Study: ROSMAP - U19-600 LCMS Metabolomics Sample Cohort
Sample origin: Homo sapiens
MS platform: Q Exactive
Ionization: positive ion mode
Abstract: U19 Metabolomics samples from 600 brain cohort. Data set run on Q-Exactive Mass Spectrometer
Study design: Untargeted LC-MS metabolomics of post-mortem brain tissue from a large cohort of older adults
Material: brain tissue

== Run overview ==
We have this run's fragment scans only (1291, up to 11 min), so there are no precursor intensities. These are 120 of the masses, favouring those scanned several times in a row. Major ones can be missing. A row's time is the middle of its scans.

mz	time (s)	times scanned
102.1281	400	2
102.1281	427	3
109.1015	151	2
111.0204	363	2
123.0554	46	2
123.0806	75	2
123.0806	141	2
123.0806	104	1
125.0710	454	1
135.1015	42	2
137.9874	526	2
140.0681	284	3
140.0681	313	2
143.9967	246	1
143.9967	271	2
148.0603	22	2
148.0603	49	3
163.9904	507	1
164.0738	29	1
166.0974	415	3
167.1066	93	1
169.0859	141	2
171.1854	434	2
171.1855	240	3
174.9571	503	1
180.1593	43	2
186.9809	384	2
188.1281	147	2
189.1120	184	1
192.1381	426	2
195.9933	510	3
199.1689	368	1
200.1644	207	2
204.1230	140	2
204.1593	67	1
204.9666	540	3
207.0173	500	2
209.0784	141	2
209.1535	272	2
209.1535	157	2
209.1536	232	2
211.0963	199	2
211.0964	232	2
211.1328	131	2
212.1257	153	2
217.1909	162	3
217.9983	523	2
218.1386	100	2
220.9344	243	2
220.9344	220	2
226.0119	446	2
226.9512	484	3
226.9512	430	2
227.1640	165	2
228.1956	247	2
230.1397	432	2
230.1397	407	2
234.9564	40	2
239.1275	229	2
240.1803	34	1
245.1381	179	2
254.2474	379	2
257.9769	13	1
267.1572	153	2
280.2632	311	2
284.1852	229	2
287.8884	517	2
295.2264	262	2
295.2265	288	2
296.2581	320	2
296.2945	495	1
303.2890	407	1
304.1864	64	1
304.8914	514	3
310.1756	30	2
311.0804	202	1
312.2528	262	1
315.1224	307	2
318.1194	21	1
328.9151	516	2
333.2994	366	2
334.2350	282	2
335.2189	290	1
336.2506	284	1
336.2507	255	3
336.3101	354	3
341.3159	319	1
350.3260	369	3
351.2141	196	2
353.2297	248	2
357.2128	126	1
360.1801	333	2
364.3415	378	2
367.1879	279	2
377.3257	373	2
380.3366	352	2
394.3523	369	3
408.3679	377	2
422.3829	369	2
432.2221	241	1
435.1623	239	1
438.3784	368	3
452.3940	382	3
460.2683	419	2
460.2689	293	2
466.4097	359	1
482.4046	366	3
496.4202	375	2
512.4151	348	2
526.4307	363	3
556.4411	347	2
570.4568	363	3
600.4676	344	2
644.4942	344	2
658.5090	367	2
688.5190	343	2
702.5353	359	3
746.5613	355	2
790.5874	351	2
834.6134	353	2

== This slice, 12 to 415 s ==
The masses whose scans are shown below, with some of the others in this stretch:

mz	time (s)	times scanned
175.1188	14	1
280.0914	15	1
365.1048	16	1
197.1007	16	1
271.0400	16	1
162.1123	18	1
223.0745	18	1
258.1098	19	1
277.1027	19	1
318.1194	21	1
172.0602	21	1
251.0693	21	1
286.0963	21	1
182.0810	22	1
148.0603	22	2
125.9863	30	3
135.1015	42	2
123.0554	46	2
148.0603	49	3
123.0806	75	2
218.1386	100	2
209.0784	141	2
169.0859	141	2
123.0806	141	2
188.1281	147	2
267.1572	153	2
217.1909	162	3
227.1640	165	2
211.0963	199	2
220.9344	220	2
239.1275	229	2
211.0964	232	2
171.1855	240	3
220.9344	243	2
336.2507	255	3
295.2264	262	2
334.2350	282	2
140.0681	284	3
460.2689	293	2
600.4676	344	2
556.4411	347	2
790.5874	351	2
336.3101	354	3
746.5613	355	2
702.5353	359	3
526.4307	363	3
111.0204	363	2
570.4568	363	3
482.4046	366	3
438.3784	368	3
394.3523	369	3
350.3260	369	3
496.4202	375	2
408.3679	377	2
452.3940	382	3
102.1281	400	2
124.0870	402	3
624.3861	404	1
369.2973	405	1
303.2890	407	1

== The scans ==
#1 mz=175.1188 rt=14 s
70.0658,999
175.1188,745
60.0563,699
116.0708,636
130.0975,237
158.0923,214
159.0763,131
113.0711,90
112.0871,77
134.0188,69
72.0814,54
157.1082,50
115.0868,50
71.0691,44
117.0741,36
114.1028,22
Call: Tentatively Arginine, NC(N)=NCCCC(N)C(=O)O (C6H14N4O2, [M+H]+). Likely class: Carboxylic acids and derivatives.
Structure candidates for C6H14N4O2 [M+H]+, most likely first: Arginine, NC(N)=NCCCC(N)C(=O)O: 69% | none of these: 31%
Peaks: 70.0658 C4H8N+ (loss of C2H7N3O2) | 72.0814 C4H10N+ (loss of C2H5N3O2) | 112.0871 C5H10N3+ (loss of CH5NO2) | 113.0711 C5H9N2O+ (loss of CH6N2O) | 115.0868 C5H11N2O+ (loss of CH4N2O) | 116.0708 C5H10NO2+ (loss of CH5N3) | 130.0975 C5H12N3O+ (loss of CH3NO) | 157.1082 C6H13N4O+ (loss of H2O) | 158.0923 C6H12N3O2+ (loss of NH3) | 175.1188 C6H15N4O2+ (precursor)

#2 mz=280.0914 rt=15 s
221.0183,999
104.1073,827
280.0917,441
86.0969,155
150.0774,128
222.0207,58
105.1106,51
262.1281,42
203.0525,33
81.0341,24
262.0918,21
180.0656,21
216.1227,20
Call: Glycero-3-phosphocholine, C[N+](C)(C)CCOP(=O)([O-])OCC(O)CO; C8H20NO6P, [M+Na]+. No standard was run. Likely class: Glycerophospholipids.
Structure candidates for C8H20NO6P [M+Na]+, most likely first: Glycero-3-phosphocholine, C[N+](C)(C)CCOP(=O)([O-])OCC(O)CO: 96% | none of these: 4%
Peaks: 86.0969 C5H12N+ (loss of C3H8NaO6P) | 104.1073 C5H14NO+ choline | 221.0183 C5H11NaO6P+ (*CCOP(=O)([O-])OCC(O)CO) | 280.0917 C8H20NNaO6P+ (precursor)

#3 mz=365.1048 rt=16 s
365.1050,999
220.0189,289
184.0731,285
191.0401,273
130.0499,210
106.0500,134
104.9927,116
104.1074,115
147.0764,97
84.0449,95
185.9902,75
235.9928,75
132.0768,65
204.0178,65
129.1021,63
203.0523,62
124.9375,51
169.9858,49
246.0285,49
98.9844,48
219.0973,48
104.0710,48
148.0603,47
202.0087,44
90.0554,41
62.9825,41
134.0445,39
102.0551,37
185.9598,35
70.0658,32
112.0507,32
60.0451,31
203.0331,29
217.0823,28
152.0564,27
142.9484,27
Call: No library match. Formula: undetermined. Losses from the precursor: C6H10O5 to 203.0523. By mass alone: 147.0764 C5H11N2O3+, 130.0499 C5H8NO3+, 129.1021 C6H13N2O+, 112.0507 C4H6N3O+, 106.0500 C3H8NO3+, 104.1074 C5H14NO+, 104.0710 C4H10NO2+, 102.0551 C4H8NO2+, 90.0554 C3H8NO2+, 84.0449 C4H6NO+.

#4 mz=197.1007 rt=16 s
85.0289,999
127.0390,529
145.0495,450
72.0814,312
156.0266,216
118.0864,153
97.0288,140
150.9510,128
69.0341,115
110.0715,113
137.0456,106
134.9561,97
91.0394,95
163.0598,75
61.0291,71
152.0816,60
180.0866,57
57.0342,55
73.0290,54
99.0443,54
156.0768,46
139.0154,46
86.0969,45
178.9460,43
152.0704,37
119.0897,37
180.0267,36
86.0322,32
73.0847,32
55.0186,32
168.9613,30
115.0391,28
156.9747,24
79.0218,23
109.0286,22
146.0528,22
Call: Elutes with scan 1, and together they fit one molecule, C6H14N4O2, as [M+H]+ there and [M+Na]+ here. Going by this scan only: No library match. Formula: undetermined. By mass alone: 137.0456 C5H5N4O+, 118.0864 C5H12NO2+, 91.0394 C3H7O3+, 72.0814 C4H10N+.

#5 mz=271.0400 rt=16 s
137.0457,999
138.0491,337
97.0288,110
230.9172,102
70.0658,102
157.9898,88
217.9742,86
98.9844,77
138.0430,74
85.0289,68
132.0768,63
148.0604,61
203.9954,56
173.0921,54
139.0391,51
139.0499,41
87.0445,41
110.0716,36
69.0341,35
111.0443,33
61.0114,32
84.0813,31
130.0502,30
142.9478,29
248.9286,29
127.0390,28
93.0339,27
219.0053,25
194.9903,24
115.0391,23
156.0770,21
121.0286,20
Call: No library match. Formula: undetermined. By mass alone: 139.0391 C7H7O3+, 97.0288 C5H5O2+, 85.0289 C4H5O2+.

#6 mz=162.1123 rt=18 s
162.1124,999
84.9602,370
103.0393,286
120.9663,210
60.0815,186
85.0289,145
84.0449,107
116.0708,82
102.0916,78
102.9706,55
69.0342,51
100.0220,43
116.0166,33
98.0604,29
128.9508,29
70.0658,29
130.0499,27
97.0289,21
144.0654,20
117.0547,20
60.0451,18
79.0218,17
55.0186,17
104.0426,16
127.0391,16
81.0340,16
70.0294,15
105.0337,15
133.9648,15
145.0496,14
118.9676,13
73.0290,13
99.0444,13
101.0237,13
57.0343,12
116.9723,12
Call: Composition C7H16NO3+; not identified further.
Peaks: 55.0186 C3H3O+ | 60.0451 C2H6NO+ (loss of C5H10O2) | 60.0815 C3H10N+ (loss of C4H6O3) | 69.0342 C4H5O+ | 70.0294 C3H4NO+ | 70.0658 C4H8N+ (loss of C3H8O3) | 81.0340 C5H5O+ | 84.0449 C4H6NO+ | 85.0289 C4H5O2+ | 98.0604 C5H8NO+ | 102.0916 C5H12NO+ (loss of C2H4O2) | 103.0393 C4H7O3+ (loss of C3H9N) | 116.0708 C5H10NO2+ (loss of C2H6O) | 117.0547 C5H9O3+ (loss of C2H7N) | 162.1124 C7H16NO3+ (precursor)

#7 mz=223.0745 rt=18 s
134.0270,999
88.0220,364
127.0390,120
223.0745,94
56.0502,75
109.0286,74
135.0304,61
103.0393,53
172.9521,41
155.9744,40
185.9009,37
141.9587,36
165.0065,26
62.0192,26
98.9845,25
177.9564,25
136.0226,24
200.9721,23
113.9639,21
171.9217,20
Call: Likely Cystathionine, NC(CCSCC(N)C(=O)O)C(=O)O (C7H14N2O4S, [M+H]+). Likely class: Carboxylic acids and derivatives.
Structure candidates for C7H14N2O4S [M+H]+, most likely first: Cystathionine, NC(CCSCC(N)C(=O)O)C(=O)O: 83% | none of these: 17%
Peaks: 56.0502 C3H6N+ (loss of C4H9NO4S) | 88.0220 C3H6NS+ (loss of C4H9NO4) | 103.0393 C4H7O3+ (loss of C3H8N2OS) | 109.0286 C6H5O2+ | 127.0390 C6H7O3+ | 134.0270 C4H8NO2S+ (loss of C3H7NO2) | 223.0745 C7H15N2O4S+ (precursor)

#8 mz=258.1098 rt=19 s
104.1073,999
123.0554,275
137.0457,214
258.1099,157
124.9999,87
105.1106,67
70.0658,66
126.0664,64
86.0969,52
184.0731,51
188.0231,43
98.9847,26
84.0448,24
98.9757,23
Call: Appears at about the same time as scan 2, and together they fit one molecule, C8H20NO6P, as [M+Na]+ there and [M+H]+ here. That would make the ion C8H21NO6P+.
Peaks: 70.0658 C4H8N+ | 86.0969 C5H12N+ (loss of C3H9O6P) | 104.1073 C5H14NO+ (loss of C3H7O5P) | 124.9999 C2H6O4P+ (loss of C6H15NO2) | 184.0731 C5H15NO4P+ (loss of C3H6O2) | 258.1099 C8H21NO6P+ (precursor)

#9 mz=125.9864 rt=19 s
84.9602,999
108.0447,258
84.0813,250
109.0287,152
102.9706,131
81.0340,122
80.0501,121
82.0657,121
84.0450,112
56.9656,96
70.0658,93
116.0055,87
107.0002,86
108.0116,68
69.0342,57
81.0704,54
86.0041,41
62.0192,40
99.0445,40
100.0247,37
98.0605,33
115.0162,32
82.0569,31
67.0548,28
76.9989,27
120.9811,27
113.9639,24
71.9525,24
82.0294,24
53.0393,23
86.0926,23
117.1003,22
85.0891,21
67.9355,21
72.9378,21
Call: Probably not a sample metabolite as such: calcium adduct ion, CaC3H4NO2+.

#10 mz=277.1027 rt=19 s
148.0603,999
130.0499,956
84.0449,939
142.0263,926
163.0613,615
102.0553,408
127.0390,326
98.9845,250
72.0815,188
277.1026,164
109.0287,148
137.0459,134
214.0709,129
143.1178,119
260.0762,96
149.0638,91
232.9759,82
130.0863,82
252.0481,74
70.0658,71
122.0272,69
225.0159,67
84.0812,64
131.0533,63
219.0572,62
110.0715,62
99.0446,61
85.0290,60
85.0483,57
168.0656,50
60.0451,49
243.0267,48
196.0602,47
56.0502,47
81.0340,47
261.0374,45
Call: Tentatively .gamma.-Glutamyl-L-glutamic Acid, NC(CCC(=O)NC(CCC(=O)O)C(=O)O)C(=O)O (C10H16N2O7, [M+H]+). Likely class: Carboxylic acids and derivatives.
Structure candidates for C10H16N2O7 [M+H]+, most likely first: .gamma.-Glutamyl-L-glutamic Acid, NC(CCC(=O)NC(CCC(=O)O)C(=O)O)C(=O)O: 59% | Glu-glu, NC(CCC(=O)O)C(=O)NC(CCC(=O)O)C(=O)O: 11% | 2-[(4-amino-1-carboxy-4-oxobutyl)amino]pentanedioic acid, NC(=O)CCC(NC(CCC(=O)O)C(=O)O)C(=O)O: 3% | none of these: 27%
Peaks: 56.0502 C3H6N+ | 60.0451 C2H6NO+ | 70.0658 C4H8N+ | 72.0815 C4H10N+ | 81.0340 C5H5O+ (loss of C5H12N2O6) | 84.0449 C4H6NO+ (loss of C6H11NO6) | 84.0812 C5H10N+ (loss of C5H7NO7) | 85.0290 C4H5O2+ (loss of C6H12N2O5) | 99.0446 C5H7O2+ (loss of C5H10N2O5) | 102.0553 C4H8NO2+ (loss of C6H9NO5) | 109.0287 C6H5O2+ (loss of C4H12N2O5) | 127.0390 C6H7O3+ (loss of C4H10N2O4) | 130.0499 C5H8NO3+ (loss of C5H9NO4) | 130.0863 C6H12NO2+ (loss of C4H5NO5) | 142.0263 C6H6O4+• | 143.1178 C7H15N2O+ (loss of C3H2O6) | 148.0603 C5H10NO4+ (loss of C5H7NO3) | 163.0613 C6H11O5+ (loss of C4H6N2O2) | 168.0656 C8H10NO3+ (loss of C2H7NO4) | 196.0602 C9H10NO4+ | 214.0709 C9H12NO5+ (loss of CH5NO2) | 260.0762 C10H14NO7+ (loss of NH3) | 277.1026 C10H17N2O7+ (precursor)

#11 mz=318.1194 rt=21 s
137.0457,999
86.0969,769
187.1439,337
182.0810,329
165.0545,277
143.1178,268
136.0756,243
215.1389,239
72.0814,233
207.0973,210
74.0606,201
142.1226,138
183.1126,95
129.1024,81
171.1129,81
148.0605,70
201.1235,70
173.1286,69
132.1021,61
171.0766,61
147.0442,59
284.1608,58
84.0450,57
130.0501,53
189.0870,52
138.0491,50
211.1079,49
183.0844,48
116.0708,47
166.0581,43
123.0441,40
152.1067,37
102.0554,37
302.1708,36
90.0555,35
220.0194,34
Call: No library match. Formula: undetermined. By mass alone: 171.1129 C8H15N2O2+, 171.0766 C7H11N2O3+, 148.0605 C5H10NO4+, 143.1178 C7H15N2O+, 142.1226 C8H16NO+, 137.0457 C5H5N4O+, 136.0756 C8H10NO+, 132.1021 C6H14NO2+, 130.0501 C5H8NO3+, 129.1024 C6H13N2O+, 86.0969 C5H12N+, 84.0450 C4H6NO+, 74.0606 C3H8NO+, 72.0814 C4H10N+.

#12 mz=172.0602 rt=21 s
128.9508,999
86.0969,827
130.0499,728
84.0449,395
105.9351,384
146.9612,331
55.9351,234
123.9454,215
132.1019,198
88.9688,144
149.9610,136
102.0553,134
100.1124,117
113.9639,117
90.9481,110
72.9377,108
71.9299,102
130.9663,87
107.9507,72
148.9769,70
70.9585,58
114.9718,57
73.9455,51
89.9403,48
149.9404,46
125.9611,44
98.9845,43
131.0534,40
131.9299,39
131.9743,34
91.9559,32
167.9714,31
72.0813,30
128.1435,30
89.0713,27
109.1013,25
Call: Composition C7H10NO4+; not identified further. This ion alone may not settle the call. Much of the strong signal is not assigned to this ion.

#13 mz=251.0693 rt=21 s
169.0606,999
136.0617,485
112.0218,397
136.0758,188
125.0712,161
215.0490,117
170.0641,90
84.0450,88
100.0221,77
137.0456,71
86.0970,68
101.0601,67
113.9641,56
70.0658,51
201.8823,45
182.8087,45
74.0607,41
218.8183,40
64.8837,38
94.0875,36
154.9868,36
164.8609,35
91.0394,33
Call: Ion C8H15N2O5S+, likely [M+H]+ of C8H14N2O5S; structure open. Likely class: Carboxylic acids and derivatives. A better scan would help confirm this.
Peaks: 70.0658 C4H8N+ (loss of C4H7NO5S) | 74.0607 C3H8NO+ (loss of C5H7NO4S) | 84.0450 C4H6NO+ (loss of C4H9NO4S) | 86.0970 C5H12N+ (loss of C3H3NO5S) | 100.0221 C4H6NS+ (loss of C4H9NO5) | 101.0601 C5H9O2+ (loss of C3H6N2O3S) | 112.0218 C5H6NS+ (loss of C3H9NO5) | 113.9641 C3NO2S+ | 125.0712 C6H9N2O+ (loss of C2H6O4S) | 136.0758 C8H10NO+ | 137.0456 C4H9O5+ (loss of C4H6N2S) | 169.0606 C7H9N2O3+ | 215.0490 C8H11N2O3S+ (loss of 2 H2O)

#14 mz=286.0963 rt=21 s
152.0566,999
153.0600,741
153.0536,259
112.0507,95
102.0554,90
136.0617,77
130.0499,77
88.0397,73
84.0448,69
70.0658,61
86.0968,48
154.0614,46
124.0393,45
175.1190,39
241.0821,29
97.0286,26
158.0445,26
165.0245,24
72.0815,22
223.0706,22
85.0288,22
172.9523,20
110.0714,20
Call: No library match. Formula: undetermined. By mass alone: 136.0617 C5H6N5+, 130.0499 C5H8NO3+, 112.0507 C4H6N3O+, 102.0554 C4H8NO2+, 88.0397 C3H6NO2+, 84.0448 C4H6NO+.

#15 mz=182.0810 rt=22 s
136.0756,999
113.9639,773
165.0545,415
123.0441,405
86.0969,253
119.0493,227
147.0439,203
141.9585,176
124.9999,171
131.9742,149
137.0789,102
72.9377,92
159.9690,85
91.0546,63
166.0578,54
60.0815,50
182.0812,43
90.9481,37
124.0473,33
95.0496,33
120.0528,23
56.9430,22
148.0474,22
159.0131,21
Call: Likely Tyrosine, NC(Cc1ccc(O)cc1)C(=O)O (C9H11NO3, [M+H]+).
Structure candidates for C9H11NO3 [M+H]+, most likely first: Tyrosine, NC(Cc1ccc(O)cc1)C(=O)O: 70% | none of these: 30%
Peaks: 91.0546 C7H7+ benzyl/tropylium | 119.0493 C8H7O+ (loss of CH5NO2) | 123.0441 C7H7O2+ (loss of C2H5NO) | 136.0756 C8H10NO+ tyrosine immonium | 147.0439 C9H7O2+ (loss of H2O + NH3) | 165.0545 C9H9O3+ (loss of NH3) | 182.0812 C9H12NO3+ (precursor)

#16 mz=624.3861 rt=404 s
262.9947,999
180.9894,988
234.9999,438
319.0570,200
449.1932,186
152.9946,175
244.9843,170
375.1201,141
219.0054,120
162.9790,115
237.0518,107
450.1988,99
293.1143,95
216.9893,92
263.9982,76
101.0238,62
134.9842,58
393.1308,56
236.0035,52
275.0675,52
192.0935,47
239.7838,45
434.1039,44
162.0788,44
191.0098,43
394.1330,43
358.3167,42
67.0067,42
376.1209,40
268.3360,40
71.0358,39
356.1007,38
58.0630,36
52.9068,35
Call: Ion formula probably C30H59NO10P+.
Peaks: 101.0238 C4H5O3+ | 134.9842 C3H4O4P+ | 152.9946 C3H6O5P+ | 162.9790 C4H4O5P+ | 180.9894 C4H6O6P+ | 191.0098 C6H8O5P+ | 216.9893 C7H6O6P+ | 219.0054 C7H8O6P+ | 234.9999 C7H8O7P+ | 237.0518 C8H14O6P+ | 244.9843 C8H6O7P+ | 262.9947 C8H8O8P+ | 275.0675 C11H16O6P+

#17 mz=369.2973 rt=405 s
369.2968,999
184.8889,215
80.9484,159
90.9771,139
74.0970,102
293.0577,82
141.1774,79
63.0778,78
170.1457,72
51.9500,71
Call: Composition C20H42NaO4+; not identified further. This ion alone may not settle the call.

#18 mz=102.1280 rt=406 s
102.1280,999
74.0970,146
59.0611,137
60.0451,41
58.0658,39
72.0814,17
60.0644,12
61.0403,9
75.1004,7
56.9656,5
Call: Likely Triethylamine, CCN(CC)CC (C6H15N, [M+H]+). Likely class: Organonitrogen compounds.
Structure candidates for C6H15N [M+H]+, most likely first: Triethylamine, CCN(CC)CC: 80% | none of these: 20%
Peaks: 58.0658 C3H8N+ (loss of C3H8) | 72.0814 C4H10N+ (loss of C2H6) | 74.0970 C4H12N+ (loss of C2H4) | 102.1280 C6H16N+ (precursor)

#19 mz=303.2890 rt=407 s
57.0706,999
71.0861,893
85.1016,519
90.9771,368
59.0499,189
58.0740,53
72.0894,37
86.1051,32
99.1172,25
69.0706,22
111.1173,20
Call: [M+H]+ of C18H38O3; a weak lead is 1-(1-dodecoxypropan-2-yloxy)propan-2-ol, CCCCCCCCCCCCOCC(C)OCC(C)O or something close to it. Likely class: Organooxygen compounds.
Peaks: 57.0706 C4H9+ | 59.0499 C3H7O+ | 71.0861 C5H11+ | 85.1016 C6H13+

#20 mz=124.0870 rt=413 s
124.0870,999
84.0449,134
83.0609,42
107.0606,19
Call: Composition C6H10N3+; not identified further.

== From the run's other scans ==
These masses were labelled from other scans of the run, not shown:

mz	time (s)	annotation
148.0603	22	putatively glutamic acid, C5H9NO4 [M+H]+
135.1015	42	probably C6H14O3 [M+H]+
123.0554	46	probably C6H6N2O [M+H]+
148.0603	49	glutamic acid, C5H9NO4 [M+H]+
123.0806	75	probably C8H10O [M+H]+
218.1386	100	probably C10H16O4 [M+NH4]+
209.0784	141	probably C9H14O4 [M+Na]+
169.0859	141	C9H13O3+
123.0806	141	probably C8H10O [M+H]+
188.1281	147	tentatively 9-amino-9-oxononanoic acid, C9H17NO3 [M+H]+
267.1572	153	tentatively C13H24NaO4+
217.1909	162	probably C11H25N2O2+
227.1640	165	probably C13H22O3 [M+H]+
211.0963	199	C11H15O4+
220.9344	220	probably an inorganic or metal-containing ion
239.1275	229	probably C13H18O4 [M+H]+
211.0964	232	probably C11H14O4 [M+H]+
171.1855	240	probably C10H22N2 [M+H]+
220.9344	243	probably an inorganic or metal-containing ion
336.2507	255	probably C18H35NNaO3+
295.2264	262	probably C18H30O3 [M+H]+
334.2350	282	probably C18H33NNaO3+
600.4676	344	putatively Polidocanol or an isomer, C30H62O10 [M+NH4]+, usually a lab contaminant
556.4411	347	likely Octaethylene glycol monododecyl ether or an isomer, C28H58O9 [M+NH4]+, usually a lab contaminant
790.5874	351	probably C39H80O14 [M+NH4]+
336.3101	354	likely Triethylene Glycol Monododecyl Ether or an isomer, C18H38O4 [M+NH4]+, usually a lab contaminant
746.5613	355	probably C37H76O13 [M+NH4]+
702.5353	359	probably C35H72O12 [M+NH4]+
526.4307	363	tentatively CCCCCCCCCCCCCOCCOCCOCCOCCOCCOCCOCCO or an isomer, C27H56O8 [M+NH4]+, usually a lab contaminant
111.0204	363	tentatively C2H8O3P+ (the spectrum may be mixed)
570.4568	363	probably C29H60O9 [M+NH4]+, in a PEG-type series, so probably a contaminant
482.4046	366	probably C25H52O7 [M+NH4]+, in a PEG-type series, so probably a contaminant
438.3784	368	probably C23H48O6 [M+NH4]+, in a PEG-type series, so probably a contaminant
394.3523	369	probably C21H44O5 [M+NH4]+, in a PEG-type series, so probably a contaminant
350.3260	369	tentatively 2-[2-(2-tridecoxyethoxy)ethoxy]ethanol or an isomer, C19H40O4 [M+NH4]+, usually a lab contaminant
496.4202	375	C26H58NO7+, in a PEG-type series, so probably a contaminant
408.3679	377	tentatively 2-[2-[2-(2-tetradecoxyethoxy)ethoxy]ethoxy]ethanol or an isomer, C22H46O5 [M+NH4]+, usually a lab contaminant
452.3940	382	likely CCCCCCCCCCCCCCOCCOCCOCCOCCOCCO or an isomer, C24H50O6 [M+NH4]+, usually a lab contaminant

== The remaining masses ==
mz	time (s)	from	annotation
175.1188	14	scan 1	tentatively Arginine, C6H14N4O2 [M+H]+
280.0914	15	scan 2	Glycero-3-phosphocholine, C8H20NO6P [M+Na]+
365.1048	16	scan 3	unknown
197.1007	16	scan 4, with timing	probably [M+Na]+ of the molecule that gives 175.1188 (tentatively Arginine)
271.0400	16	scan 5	unknown
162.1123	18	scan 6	C7H16NO3+
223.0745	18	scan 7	likely Cystathionine, C7H14N2O4S [M+H]+
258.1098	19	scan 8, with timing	probably [M+H]+ of the molecule that gives 280.0914 (Glycero-3-phosphocholine)
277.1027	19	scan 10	tentatively .gamma.-Glutamyl-L-glutamic Acid, C10H16N2O7 [M+H]+
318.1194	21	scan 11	unknown
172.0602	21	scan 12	probably C7H10NO4+ (the spectrum may be mixed)
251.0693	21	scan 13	probably C8H14N2O5S [M+H]+
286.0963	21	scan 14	unknown
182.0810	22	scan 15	likely Tyrosine, C9H11NO3 [M+H]+
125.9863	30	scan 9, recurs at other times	probably a calcium adduct ion (perhaps background, or a peak's tail)
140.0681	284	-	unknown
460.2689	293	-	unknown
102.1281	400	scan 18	likely Triethylamine, C6H15N [M+H]+, usually a lab contaminant
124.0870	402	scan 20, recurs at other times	probably C6H10N3+ (perhaps background, or a peak's tail)
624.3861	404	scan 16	tentatively C30H59NO10P+
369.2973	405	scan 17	probably C20H42NaO4+
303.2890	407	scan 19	tentatively 1-(1-dodecoxypropan-2-yloxy)propan-2-ol or an isomer, C18H38O3 [M+H]+, usually a lab contaminant

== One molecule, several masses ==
- At 14 s, 2 masses probably come from one molecule, tentatively Arginine (C6H14N4O2): 175.1188 [M+H]+ and 197.1007 [M+Na]+.
- At 15 s, 2 masses probably come from one molecule, Glycero-3-phosphocholine (C8H20NO6P): 280.0914 [M+Na]+ and 258.1098 [M+H]+.